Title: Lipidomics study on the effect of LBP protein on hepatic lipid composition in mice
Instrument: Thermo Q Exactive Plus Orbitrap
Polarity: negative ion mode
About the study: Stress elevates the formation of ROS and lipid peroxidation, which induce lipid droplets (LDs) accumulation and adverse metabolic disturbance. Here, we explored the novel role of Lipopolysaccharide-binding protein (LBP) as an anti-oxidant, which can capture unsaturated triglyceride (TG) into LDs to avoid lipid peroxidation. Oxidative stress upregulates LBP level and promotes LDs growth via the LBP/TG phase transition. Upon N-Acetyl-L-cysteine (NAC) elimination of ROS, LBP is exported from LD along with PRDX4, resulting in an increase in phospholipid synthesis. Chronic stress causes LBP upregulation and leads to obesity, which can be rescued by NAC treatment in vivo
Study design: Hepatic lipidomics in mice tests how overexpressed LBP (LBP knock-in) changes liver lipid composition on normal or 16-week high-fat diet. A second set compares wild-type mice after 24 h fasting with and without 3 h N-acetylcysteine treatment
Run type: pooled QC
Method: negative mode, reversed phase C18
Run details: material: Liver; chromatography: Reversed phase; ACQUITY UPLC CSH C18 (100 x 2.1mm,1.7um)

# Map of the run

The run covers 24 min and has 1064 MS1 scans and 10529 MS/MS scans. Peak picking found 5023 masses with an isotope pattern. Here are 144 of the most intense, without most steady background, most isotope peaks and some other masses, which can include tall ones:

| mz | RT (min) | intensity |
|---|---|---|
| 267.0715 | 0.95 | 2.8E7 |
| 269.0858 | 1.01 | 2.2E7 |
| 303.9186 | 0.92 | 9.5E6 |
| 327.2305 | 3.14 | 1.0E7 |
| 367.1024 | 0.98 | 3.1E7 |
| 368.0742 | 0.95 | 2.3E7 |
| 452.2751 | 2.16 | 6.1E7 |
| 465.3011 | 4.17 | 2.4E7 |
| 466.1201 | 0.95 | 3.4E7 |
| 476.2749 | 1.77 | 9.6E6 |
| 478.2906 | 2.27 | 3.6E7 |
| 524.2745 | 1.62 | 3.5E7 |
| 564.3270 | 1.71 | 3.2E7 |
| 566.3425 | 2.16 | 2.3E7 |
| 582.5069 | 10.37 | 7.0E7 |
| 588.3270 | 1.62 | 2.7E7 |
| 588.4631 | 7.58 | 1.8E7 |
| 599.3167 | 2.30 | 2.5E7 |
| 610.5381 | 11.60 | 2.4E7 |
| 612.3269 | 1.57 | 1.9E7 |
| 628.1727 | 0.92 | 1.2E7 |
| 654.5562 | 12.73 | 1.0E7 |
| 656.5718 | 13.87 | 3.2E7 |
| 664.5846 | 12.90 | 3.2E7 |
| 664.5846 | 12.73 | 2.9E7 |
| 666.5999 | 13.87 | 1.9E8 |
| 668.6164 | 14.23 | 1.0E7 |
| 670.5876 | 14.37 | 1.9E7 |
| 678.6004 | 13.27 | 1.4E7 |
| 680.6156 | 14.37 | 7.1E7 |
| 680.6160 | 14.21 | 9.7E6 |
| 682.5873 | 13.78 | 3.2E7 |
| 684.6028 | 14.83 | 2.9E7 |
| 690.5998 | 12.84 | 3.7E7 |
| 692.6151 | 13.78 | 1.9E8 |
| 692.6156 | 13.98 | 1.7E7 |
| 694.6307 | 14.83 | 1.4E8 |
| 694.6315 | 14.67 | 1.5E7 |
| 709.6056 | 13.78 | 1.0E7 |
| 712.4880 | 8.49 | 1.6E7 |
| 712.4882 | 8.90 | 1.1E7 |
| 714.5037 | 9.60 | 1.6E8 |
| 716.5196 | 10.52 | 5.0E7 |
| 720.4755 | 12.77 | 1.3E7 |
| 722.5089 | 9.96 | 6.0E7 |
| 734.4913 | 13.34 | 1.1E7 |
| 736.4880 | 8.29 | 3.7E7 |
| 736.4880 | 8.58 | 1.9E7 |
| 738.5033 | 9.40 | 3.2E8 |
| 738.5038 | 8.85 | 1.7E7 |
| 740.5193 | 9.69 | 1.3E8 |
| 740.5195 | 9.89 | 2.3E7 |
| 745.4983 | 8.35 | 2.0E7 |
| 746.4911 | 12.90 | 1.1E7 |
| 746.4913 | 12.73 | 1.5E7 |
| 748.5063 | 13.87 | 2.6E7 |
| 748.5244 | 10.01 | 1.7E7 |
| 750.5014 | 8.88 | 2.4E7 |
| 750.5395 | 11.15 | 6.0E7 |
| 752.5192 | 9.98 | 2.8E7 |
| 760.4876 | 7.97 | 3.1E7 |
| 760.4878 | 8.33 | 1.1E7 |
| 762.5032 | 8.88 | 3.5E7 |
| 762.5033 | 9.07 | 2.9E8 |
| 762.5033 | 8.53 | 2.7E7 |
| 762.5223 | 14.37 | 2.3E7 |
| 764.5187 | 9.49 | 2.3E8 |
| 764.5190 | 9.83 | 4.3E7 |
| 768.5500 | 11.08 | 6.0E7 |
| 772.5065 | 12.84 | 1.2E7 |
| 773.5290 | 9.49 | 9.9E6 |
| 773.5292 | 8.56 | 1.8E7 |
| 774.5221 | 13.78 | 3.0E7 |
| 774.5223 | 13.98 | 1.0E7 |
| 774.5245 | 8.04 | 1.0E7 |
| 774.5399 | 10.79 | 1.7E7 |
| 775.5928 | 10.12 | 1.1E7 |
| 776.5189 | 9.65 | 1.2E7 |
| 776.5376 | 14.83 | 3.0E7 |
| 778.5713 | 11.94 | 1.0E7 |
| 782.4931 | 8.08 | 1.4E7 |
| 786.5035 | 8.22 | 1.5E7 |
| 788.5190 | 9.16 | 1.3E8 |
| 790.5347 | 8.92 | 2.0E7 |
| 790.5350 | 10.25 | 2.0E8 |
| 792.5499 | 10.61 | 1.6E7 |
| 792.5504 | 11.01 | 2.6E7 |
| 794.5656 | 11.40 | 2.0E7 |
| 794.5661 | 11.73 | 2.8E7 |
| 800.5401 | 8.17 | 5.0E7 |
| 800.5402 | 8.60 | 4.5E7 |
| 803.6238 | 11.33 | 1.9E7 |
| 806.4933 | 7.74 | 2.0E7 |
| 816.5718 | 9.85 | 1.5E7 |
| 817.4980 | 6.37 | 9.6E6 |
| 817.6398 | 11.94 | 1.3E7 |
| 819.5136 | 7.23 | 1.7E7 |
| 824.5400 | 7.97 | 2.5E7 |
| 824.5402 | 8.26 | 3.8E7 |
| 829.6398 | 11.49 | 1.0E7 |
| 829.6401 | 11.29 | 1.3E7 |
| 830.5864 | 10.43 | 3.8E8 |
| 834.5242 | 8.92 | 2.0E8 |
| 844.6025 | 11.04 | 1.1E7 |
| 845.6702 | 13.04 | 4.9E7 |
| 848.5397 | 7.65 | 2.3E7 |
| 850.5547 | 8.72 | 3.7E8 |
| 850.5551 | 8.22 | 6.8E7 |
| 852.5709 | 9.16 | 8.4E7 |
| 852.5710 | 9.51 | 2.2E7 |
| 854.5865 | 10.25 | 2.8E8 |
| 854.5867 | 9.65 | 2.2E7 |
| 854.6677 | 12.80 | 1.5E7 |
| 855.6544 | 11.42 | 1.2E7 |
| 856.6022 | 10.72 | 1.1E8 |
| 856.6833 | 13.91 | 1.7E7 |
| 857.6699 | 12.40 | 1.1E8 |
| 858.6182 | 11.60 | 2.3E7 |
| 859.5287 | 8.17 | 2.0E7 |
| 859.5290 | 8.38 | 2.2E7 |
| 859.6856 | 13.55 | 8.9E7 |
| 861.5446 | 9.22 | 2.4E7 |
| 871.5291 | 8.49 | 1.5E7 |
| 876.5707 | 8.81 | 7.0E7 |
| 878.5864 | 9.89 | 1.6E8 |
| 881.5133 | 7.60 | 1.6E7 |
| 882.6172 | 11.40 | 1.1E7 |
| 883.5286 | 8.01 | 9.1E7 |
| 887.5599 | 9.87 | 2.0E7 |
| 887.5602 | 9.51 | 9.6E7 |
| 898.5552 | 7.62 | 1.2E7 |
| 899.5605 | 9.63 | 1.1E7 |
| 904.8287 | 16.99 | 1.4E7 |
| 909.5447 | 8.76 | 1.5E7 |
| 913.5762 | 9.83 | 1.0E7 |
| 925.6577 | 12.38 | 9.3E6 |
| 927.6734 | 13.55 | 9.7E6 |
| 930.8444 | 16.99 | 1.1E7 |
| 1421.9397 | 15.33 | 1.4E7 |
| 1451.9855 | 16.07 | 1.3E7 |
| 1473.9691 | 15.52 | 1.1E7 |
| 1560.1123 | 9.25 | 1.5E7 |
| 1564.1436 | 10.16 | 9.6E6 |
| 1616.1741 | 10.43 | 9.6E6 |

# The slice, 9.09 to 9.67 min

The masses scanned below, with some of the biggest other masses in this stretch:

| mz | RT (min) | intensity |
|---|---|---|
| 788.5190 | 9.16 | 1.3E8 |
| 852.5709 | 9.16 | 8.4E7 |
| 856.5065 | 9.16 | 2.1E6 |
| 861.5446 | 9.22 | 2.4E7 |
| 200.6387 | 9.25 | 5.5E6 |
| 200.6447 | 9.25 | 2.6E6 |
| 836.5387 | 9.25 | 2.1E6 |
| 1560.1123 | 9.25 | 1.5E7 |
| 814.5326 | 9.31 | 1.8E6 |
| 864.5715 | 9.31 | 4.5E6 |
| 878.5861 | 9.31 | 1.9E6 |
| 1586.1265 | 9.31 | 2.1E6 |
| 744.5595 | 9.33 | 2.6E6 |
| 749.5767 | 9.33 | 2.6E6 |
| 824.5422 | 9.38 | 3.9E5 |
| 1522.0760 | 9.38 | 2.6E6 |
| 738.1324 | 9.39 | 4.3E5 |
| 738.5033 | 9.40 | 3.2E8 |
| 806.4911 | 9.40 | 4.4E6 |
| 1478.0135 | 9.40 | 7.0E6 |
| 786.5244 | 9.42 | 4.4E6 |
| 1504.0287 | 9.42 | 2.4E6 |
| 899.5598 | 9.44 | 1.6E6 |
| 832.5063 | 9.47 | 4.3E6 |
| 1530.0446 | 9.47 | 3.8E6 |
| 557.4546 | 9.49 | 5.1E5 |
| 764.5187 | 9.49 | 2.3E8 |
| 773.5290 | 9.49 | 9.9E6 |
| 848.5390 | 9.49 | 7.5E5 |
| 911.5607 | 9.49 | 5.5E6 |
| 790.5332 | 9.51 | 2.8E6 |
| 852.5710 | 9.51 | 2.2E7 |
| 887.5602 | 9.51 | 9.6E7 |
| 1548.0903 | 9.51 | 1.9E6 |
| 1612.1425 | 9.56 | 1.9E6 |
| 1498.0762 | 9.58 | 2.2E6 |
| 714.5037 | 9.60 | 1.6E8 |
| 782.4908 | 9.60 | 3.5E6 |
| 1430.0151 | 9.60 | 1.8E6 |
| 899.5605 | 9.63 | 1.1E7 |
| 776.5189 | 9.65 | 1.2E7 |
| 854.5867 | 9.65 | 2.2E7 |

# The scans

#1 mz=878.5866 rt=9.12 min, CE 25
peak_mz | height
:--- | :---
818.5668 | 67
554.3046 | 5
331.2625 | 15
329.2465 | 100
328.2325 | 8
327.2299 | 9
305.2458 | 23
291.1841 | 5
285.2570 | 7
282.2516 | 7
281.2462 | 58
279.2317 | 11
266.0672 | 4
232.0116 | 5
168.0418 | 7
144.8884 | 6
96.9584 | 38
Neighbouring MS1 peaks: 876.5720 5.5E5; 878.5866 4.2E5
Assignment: Level 3: PC 40:6 | C48H84NO8P | [M+HCOO]-.
Annotated peaks: 818.5668: C47H81NO8P-; 554.3046: C25H49NO10P-; 331.2625: C22H35O2-; 329.2465: C22H33O2-; 327.2299: C22H31O2-; 305.2458: C20H33O2-; 285.2570: C21H33-; 281.2462: C18H33O2-; 279.2317: C18H31O2-; 168.0418: C4H11NO4P-

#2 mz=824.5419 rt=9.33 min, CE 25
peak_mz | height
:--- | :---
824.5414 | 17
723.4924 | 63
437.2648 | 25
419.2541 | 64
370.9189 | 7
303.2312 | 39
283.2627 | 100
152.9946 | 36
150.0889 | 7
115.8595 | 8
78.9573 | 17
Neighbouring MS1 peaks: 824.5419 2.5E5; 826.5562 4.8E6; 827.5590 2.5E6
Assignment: [M-H]- of PS 39:4, C45H80NO10P.
Annotated peaks: 824.5414: C45H79NO10P- precursor; 723.4924: C41H72O8P-; 437.2648: C21H42O7P-; 419.2541: C21H40O6P-; 303.2312: C20H31O2-; 283.2627: C18H35O2-; 152.9946: C3H6O5P-

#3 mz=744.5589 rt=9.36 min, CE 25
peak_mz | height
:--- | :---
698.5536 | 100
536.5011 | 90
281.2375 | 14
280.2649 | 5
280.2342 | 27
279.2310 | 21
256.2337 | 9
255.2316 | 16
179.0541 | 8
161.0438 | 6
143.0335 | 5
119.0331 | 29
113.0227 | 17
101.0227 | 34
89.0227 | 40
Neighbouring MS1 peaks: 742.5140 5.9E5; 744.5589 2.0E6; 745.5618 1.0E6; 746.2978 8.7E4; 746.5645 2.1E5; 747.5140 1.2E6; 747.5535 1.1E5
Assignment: Ion formula C41H78NO10-; adduct and structure open.
Annotated peaks: 698.5536: C40H76NO8-; 536.5011: C34H66NO3-; 279.2310: C18H31O2-; 255.2316: C16H31O2-; 179.0541: C6H11O6-; 161.0438: C6H9O5-; 143.0335: C6H7O4-; 113.0227: C5H5O3-; 101.0227: C4H5O3-

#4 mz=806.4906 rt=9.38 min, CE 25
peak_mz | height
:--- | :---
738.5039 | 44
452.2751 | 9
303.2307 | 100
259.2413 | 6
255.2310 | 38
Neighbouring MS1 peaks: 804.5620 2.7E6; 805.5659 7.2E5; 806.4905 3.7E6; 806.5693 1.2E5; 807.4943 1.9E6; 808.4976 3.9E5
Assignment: [M-H+HCOONa]- of PE 36:4, C41H74NO8P. This ion alone may not settle the call.
Annotated peaks: 738.5039: C41H73NO8P-; 303.2307: C20H31O2-; 259.2413: C19H31-; 255.2310: C16H31O2-

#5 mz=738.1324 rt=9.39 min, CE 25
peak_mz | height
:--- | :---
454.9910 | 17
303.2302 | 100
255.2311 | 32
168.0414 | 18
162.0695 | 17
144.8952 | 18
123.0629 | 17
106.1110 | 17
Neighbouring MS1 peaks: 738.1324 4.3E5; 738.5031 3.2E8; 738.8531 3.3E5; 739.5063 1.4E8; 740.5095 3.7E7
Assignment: Tentative composition C27H32NO23-. The spectrum may be mixed.

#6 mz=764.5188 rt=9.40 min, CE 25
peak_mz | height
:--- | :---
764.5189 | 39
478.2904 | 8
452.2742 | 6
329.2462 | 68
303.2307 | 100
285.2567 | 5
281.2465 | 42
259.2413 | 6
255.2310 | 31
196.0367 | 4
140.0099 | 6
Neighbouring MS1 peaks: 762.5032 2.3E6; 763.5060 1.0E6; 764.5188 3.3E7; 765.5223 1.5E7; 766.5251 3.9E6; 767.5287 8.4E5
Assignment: PE 38:5, C43H76NO8P, [M-H]-; phosphatidylethanolamine by its class-specific fragments. Only the total of carbons and double bonds is known.
Annotated peaks: 764.5189: C43H75NO8P- precursor; 478.2904: C23H45NO7P-; 452.2742: C21H43NO7P-; 329.2462: C22H33O2-; 303.2307: C20H31O2-; 285.2567: C21H33-; 281.2465: C18H33O2-; 259.2413: C19H31-; 255.2310: C16H31O2-; 196.0367: C5H11NO5P-; 140.0099: C2H7NO4P-

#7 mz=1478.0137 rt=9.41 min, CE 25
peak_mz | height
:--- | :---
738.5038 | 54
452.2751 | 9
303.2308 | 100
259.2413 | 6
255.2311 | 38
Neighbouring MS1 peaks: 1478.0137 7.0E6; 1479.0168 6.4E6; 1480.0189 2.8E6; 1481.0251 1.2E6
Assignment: Comes out with scan 4, and the two masses fit one molecule, C41H74NO8P, as [M-H+HCOONa]- there and [2M-H]- here. So this ion is probably C82H147N2O16P2-.
Annotated peaks: 452.2751: C21H43NO7P-; 303.2308: C20H31O2-; 259.2413: C19H31-; 255.2311: C16H31O2-

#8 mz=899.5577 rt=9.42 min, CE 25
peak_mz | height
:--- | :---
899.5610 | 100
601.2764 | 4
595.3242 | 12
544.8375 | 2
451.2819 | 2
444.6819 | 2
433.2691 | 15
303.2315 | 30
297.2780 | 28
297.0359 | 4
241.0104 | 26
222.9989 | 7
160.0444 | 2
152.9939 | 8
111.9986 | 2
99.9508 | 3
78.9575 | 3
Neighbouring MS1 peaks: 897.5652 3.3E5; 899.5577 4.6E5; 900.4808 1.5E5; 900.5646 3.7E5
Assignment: Level 3: PI 19:0_20:4 | C48H85O13P | [M-H]-.
Annotated peaks: 899.5610: C48H84O13P- precursor; 451.2819: C29H39O4-; 433.2691: C22H42O6P-; 303.2315: C20H31O2-; 297.2780: C19H37O2-; 297.0359: C9H14O9P-; 241.0104: C6H10O8P-; 222.9989: C6H8O7P-; 152.9939: C3H6O5P-; 78.9575: O3P-

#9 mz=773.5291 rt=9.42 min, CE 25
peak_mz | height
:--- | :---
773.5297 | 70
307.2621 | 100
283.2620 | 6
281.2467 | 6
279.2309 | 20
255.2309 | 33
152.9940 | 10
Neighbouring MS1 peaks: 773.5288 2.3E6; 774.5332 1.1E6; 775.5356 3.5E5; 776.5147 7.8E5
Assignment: The fragments point to phosphatidylglycerol (or its isomer BMP): PG 16:0_20:2, C42H79O10P, [M-H]-.
Annotated peaks: 773.5297: C42H78O10P- precursor; 307.2621: C20H35O2-; 283.2620: C18H35O2-; 281.2467: C18H33O2-; 279.2309: C18H31O2-; 255.2309: C16H31O2-; 152.9940: C3H6O5P-

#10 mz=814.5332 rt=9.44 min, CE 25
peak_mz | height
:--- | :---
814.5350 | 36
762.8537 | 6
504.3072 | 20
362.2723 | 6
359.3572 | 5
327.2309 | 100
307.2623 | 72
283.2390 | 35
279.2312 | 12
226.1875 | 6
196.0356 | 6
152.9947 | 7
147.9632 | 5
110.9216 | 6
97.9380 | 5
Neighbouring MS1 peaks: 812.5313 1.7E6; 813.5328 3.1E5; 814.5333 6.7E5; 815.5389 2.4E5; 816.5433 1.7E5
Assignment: [M-H]- of PE 20:2_22:6, C47H78NO8P (rule-based lipid annotation). Double-bond positions are not determined.
Annotated peaks: 814.5350: C47H77NO8P- precursor; 327.2309: C22H31O2-; 307.2623: C20H35O2-; 279.2312: C18H31O2-; 196.0356: C5H11NO5P-; 152.9947: C3H6O5P-

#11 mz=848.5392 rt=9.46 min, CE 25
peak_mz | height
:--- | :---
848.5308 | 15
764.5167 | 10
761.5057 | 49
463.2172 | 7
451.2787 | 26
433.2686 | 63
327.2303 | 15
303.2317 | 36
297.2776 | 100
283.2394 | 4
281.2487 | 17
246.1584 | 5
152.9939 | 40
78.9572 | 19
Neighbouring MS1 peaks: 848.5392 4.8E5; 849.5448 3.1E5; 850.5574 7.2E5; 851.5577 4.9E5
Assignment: [M-H]- of PS 19:0_22:6, C47H80NO10P (rule-based lipid annotation).
Annotated peaks: 848.5308: C47H79NO10P- precursor; 764.5167: C43H75NO8P-; 761.5057: C44H74O8P-; 451.2787: C22H44O7P-; 433.2686: C22H42O6P-; 327.2303: C22H31O2-; 297.2776: C19H37O2-; 152.9939: C3H6O5P-

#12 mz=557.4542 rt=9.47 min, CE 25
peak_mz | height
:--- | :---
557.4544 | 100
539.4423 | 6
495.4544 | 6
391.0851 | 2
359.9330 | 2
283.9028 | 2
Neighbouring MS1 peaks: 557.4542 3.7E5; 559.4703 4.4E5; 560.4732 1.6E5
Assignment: Ion formula C36H61O4-; adduct and structure open.
Annotated peaks: 557.4544: C36H61O4- precursor; 539.4423: C36H59O3-; 495.4544: C35H59O-
Chance of each structure for C36H62O4 [M-H]-: CCCCCC=CCC1C(CCCCCC)C=CC(CCCCCCCC(=O)O)C12CCCCCCC2C(=O)O: 0.12; CCCCCC1C=CC2C(C=CC(CCCCCCCC(=O)O)C2CCCCCCCC(=O)O)C1CCCCC: 0.09; CCCCCCC1C=CC2(CCCCCCC2C(=O)O)C(C=CCCCCCCCC(=O)O)C1CCCCCC: 0.08; C=C1CCCCCCC1C(OO)C1C(CCCCCC)C(CCCCCC)C=CC12CCCCCCC2C(=O)O: 0.07; not listed: 0.64

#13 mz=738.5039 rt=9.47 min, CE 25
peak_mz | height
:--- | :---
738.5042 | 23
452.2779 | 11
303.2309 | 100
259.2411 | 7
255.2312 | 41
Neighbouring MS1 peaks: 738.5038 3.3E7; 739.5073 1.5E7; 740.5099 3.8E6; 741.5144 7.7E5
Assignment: Appears at about the same time as scan 4, and the two masses fit one molecule, C41H74NO8P, as [M-H+HCOONa]- there and [M-H]- here. Lipid: PE 16:0_20:4 (C41H74NO8P, [M-H]-). Chain lengths come from the fragments; sn-positions and double-bond positions are open.
Annotated peaks: 738.5042: C41H73NO8P- precursor; 303.2309: C20H31O2-; 259.2411: C19H31-; 255.2312: C16H31O2-

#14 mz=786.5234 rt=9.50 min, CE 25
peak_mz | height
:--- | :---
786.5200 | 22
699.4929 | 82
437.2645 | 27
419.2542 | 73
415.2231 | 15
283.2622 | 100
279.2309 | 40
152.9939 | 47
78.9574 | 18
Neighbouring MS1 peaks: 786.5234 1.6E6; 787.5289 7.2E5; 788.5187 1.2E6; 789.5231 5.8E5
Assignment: phosphatidylserine; PS 18:0_18:2; C42H78NO10P; [M-H]-.
Annotated peaks: 786.5200: C42H77NO10P- precursor; 699.4929: C39H72O8P-; 437.2645: C21H42O7P-; 419.2542: C21H40O6P-; 415.2231: C21H36O6P-; 283.2622: C18H35O2-; 279.2309: C18H31O2-; 152.9939: C3H6O5P-

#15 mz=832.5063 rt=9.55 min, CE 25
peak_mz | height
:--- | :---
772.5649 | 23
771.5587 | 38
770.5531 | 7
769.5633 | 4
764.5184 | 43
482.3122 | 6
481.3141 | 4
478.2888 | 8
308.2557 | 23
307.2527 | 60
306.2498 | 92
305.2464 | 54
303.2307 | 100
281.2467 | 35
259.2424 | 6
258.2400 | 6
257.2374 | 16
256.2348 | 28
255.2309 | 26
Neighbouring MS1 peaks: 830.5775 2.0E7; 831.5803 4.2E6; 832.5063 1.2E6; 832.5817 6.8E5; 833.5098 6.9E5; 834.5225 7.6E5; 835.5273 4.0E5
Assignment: Comes out with scan 6, and the two masses fit one molecule, C43H76NO8P, as [M-H]- there and [M-H+HCOONa]- here. [M-H+HCOONa]- of PE 38:5, C43H76NO8P. This ion alone may not settle the call.
Annotated peaks: 764.5184: C43H75NO8P-; 481.3141: C27H45O7-; 305.2464: C20H33O2-; 303.2307: C20H31O2-; 281.2467: C18H33O2-; 255.2309: C16H31O2-

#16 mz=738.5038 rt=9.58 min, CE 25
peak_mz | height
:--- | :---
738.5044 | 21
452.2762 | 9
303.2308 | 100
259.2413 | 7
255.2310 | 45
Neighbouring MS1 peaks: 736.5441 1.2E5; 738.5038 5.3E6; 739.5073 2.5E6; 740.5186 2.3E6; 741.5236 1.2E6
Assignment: Comes out with scan 4, and the two masses fit one molecule, C41H74NO8P, as [M-H+HCOONa]- there and [M-H]- here. Level 3: PE 16:0_20:4 | C41H74NO8P | [M-H]-.
Annotated peaks: 738.5044: C41H73NO8P- precursor; 303.2308: C20H31O2-; 259.2413: C19H31-; 255.2310: C16H31O2-

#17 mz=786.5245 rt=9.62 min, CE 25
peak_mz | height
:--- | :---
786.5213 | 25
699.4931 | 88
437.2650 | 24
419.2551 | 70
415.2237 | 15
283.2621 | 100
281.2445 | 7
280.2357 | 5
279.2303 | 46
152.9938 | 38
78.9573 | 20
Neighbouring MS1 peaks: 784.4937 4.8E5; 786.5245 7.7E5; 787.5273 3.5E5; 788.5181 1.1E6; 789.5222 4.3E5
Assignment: [M-H]- of PS 18:0_18:2, C42H78NO10P (rule-based lipid annotation).
Annotated peaks: 786.5213: C42H77NO10P- precursor; 699.4931: C39H72O8P-; 437.2650: C21H42O7P-; 419.2551: C28H35O3-; 415.2237: C28H31O3-; 283.2621: C18H35O2-; 279.2303: C18H31O2-; 152.9938: C3H6O5P-

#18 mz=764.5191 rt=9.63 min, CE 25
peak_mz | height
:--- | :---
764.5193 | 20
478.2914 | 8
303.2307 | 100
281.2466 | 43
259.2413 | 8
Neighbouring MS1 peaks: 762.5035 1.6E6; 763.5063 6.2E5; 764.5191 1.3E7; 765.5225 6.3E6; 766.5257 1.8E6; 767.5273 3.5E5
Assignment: [M-H]- of PE 18:1_20:4, C43H76NO8P (rule-based lipid annotation). Double-bond positions are not determined.
Annotated peaks: 764.5193: C43H75NO8P- precursor; 478.2914: C23H45NO7P-; 303.2307: C20H31O2-; 281.2466: C18H33O2-; 259.2413: C19H31-

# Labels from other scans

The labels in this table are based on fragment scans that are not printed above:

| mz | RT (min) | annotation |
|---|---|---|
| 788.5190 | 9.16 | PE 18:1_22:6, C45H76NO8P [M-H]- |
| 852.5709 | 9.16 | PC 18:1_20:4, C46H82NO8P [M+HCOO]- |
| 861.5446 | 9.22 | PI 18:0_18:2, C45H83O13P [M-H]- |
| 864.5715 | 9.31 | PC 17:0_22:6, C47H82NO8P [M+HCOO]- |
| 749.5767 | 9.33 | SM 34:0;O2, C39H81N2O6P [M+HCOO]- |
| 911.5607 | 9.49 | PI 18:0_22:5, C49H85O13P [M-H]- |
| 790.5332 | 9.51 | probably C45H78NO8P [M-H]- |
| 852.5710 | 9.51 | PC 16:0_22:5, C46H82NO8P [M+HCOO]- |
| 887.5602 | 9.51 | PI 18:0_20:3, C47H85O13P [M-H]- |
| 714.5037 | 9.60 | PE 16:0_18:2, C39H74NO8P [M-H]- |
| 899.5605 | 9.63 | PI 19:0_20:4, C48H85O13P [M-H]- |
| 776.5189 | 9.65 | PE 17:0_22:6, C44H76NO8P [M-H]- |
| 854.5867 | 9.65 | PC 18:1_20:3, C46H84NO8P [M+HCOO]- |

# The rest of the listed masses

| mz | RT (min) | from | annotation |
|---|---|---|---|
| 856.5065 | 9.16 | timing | probably [M-H+HCOONa]- of the molecule that gives 788.5190 (PE 18:1_22:6) |
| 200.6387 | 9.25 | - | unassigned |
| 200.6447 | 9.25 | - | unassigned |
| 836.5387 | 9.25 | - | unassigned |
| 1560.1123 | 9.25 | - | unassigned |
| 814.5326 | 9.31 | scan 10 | PE 20:2_22:6, C47H78NO8P [M-H]- |
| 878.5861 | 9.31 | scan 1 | PC 40:6, C48H84NO8P [M+HCOO]- |
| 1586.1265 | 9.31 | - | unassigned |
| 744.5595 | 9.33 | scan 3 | C41H78NO10- |
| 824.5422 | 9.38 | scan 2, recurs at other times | PS 39:4, C45H80NO10P [M-H]- (perhaps background, or a peak's tail) |
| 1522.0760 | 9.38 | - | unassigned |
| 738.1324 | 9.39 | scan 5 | tentatively C27H32NO23- (the spectrum may be mixed) |
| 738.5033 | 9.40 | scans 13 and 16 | PE 16:0_20:4, C41H74NO8P [M-H]- |
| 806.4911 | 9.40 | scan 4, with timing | probably [M-H+HCOONa]- of the molecule that gives 738.5033 (PE 16:0_20:4) |
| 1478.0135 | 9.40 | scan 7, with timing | probably [2M-H]- of the molecule that gives 738.5033 (PE 16:0_20:4) |
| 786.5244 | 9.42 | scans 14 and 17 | PS 18:0_18:2, C42H78NO10P [M-H]- |
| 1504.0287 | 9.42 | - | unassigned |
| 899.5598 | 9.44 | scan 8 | PI 19:0_20:4, C48H85O13P [M-H]- |
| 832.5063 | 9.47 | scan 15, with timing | probably [M-H+HCOONa]- of the molecule that gives 764.5187 (PE 38:5) |
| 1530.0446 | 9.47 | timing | probably [2M-H]- of the molecule that gives 764.5187 (PE 38:5) |
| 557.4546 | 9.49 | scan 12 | C36H61O4- |
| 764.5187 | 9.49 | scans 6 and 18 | PE 38:5, C43H76NO8P [M-H]- |
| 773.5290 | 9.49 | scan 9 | PG 16:0_20:2 or its isomer BMP, C42H79O10P [M-H]- |
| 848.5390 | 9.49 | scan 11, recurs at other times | PS 19:0_22:6, C47H80NO10P [M-H]- (perhaps background, or a peak's tail) |
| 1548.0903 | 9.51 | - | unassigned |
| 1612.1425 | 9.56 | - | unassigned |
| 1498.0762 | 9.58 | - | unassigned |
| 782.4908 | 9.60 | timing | probably [M-H+HCOONa]- of the molecule that gives 714.5037 (PE 16:0_18:2) |
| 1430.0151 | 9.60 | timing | probably [2M-H]- of the molecule that gives 714.5037 (PE 16:0_18:2) |

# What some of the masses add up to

- At 9.16 min, 2 masses probably come from one molecule, PE 18:1_22:6 (C45H76NO8P): 788.5190 [M-H]- and 856.5065 [M-H+HCOONa]-.
- At 9.40 min, 3 masses probably come from one molecule, PE 16:0_20:4 (C41H74NO8P): 738.5033 [M-H]-, 806.4911 [M-H+HCOONa]- and 1478.0135 [2M-H]-.
- At 9.49 min, 3 masses probably come from one molecule, PE 38:5 (C43H76NO8P): 764.5187 [M-H]-, 832.5063 [M-H+HCOONa]- and 1530.0446 [2M-H]-.
- At 9.60 min, 3 masses probably come from one molecule, PE 16:0_18:2 (C39H74NO8P): 714.5037 [M-H]-, 782.4908 [M-H+HCOONa]- and 1430.0151 [2M-H]-.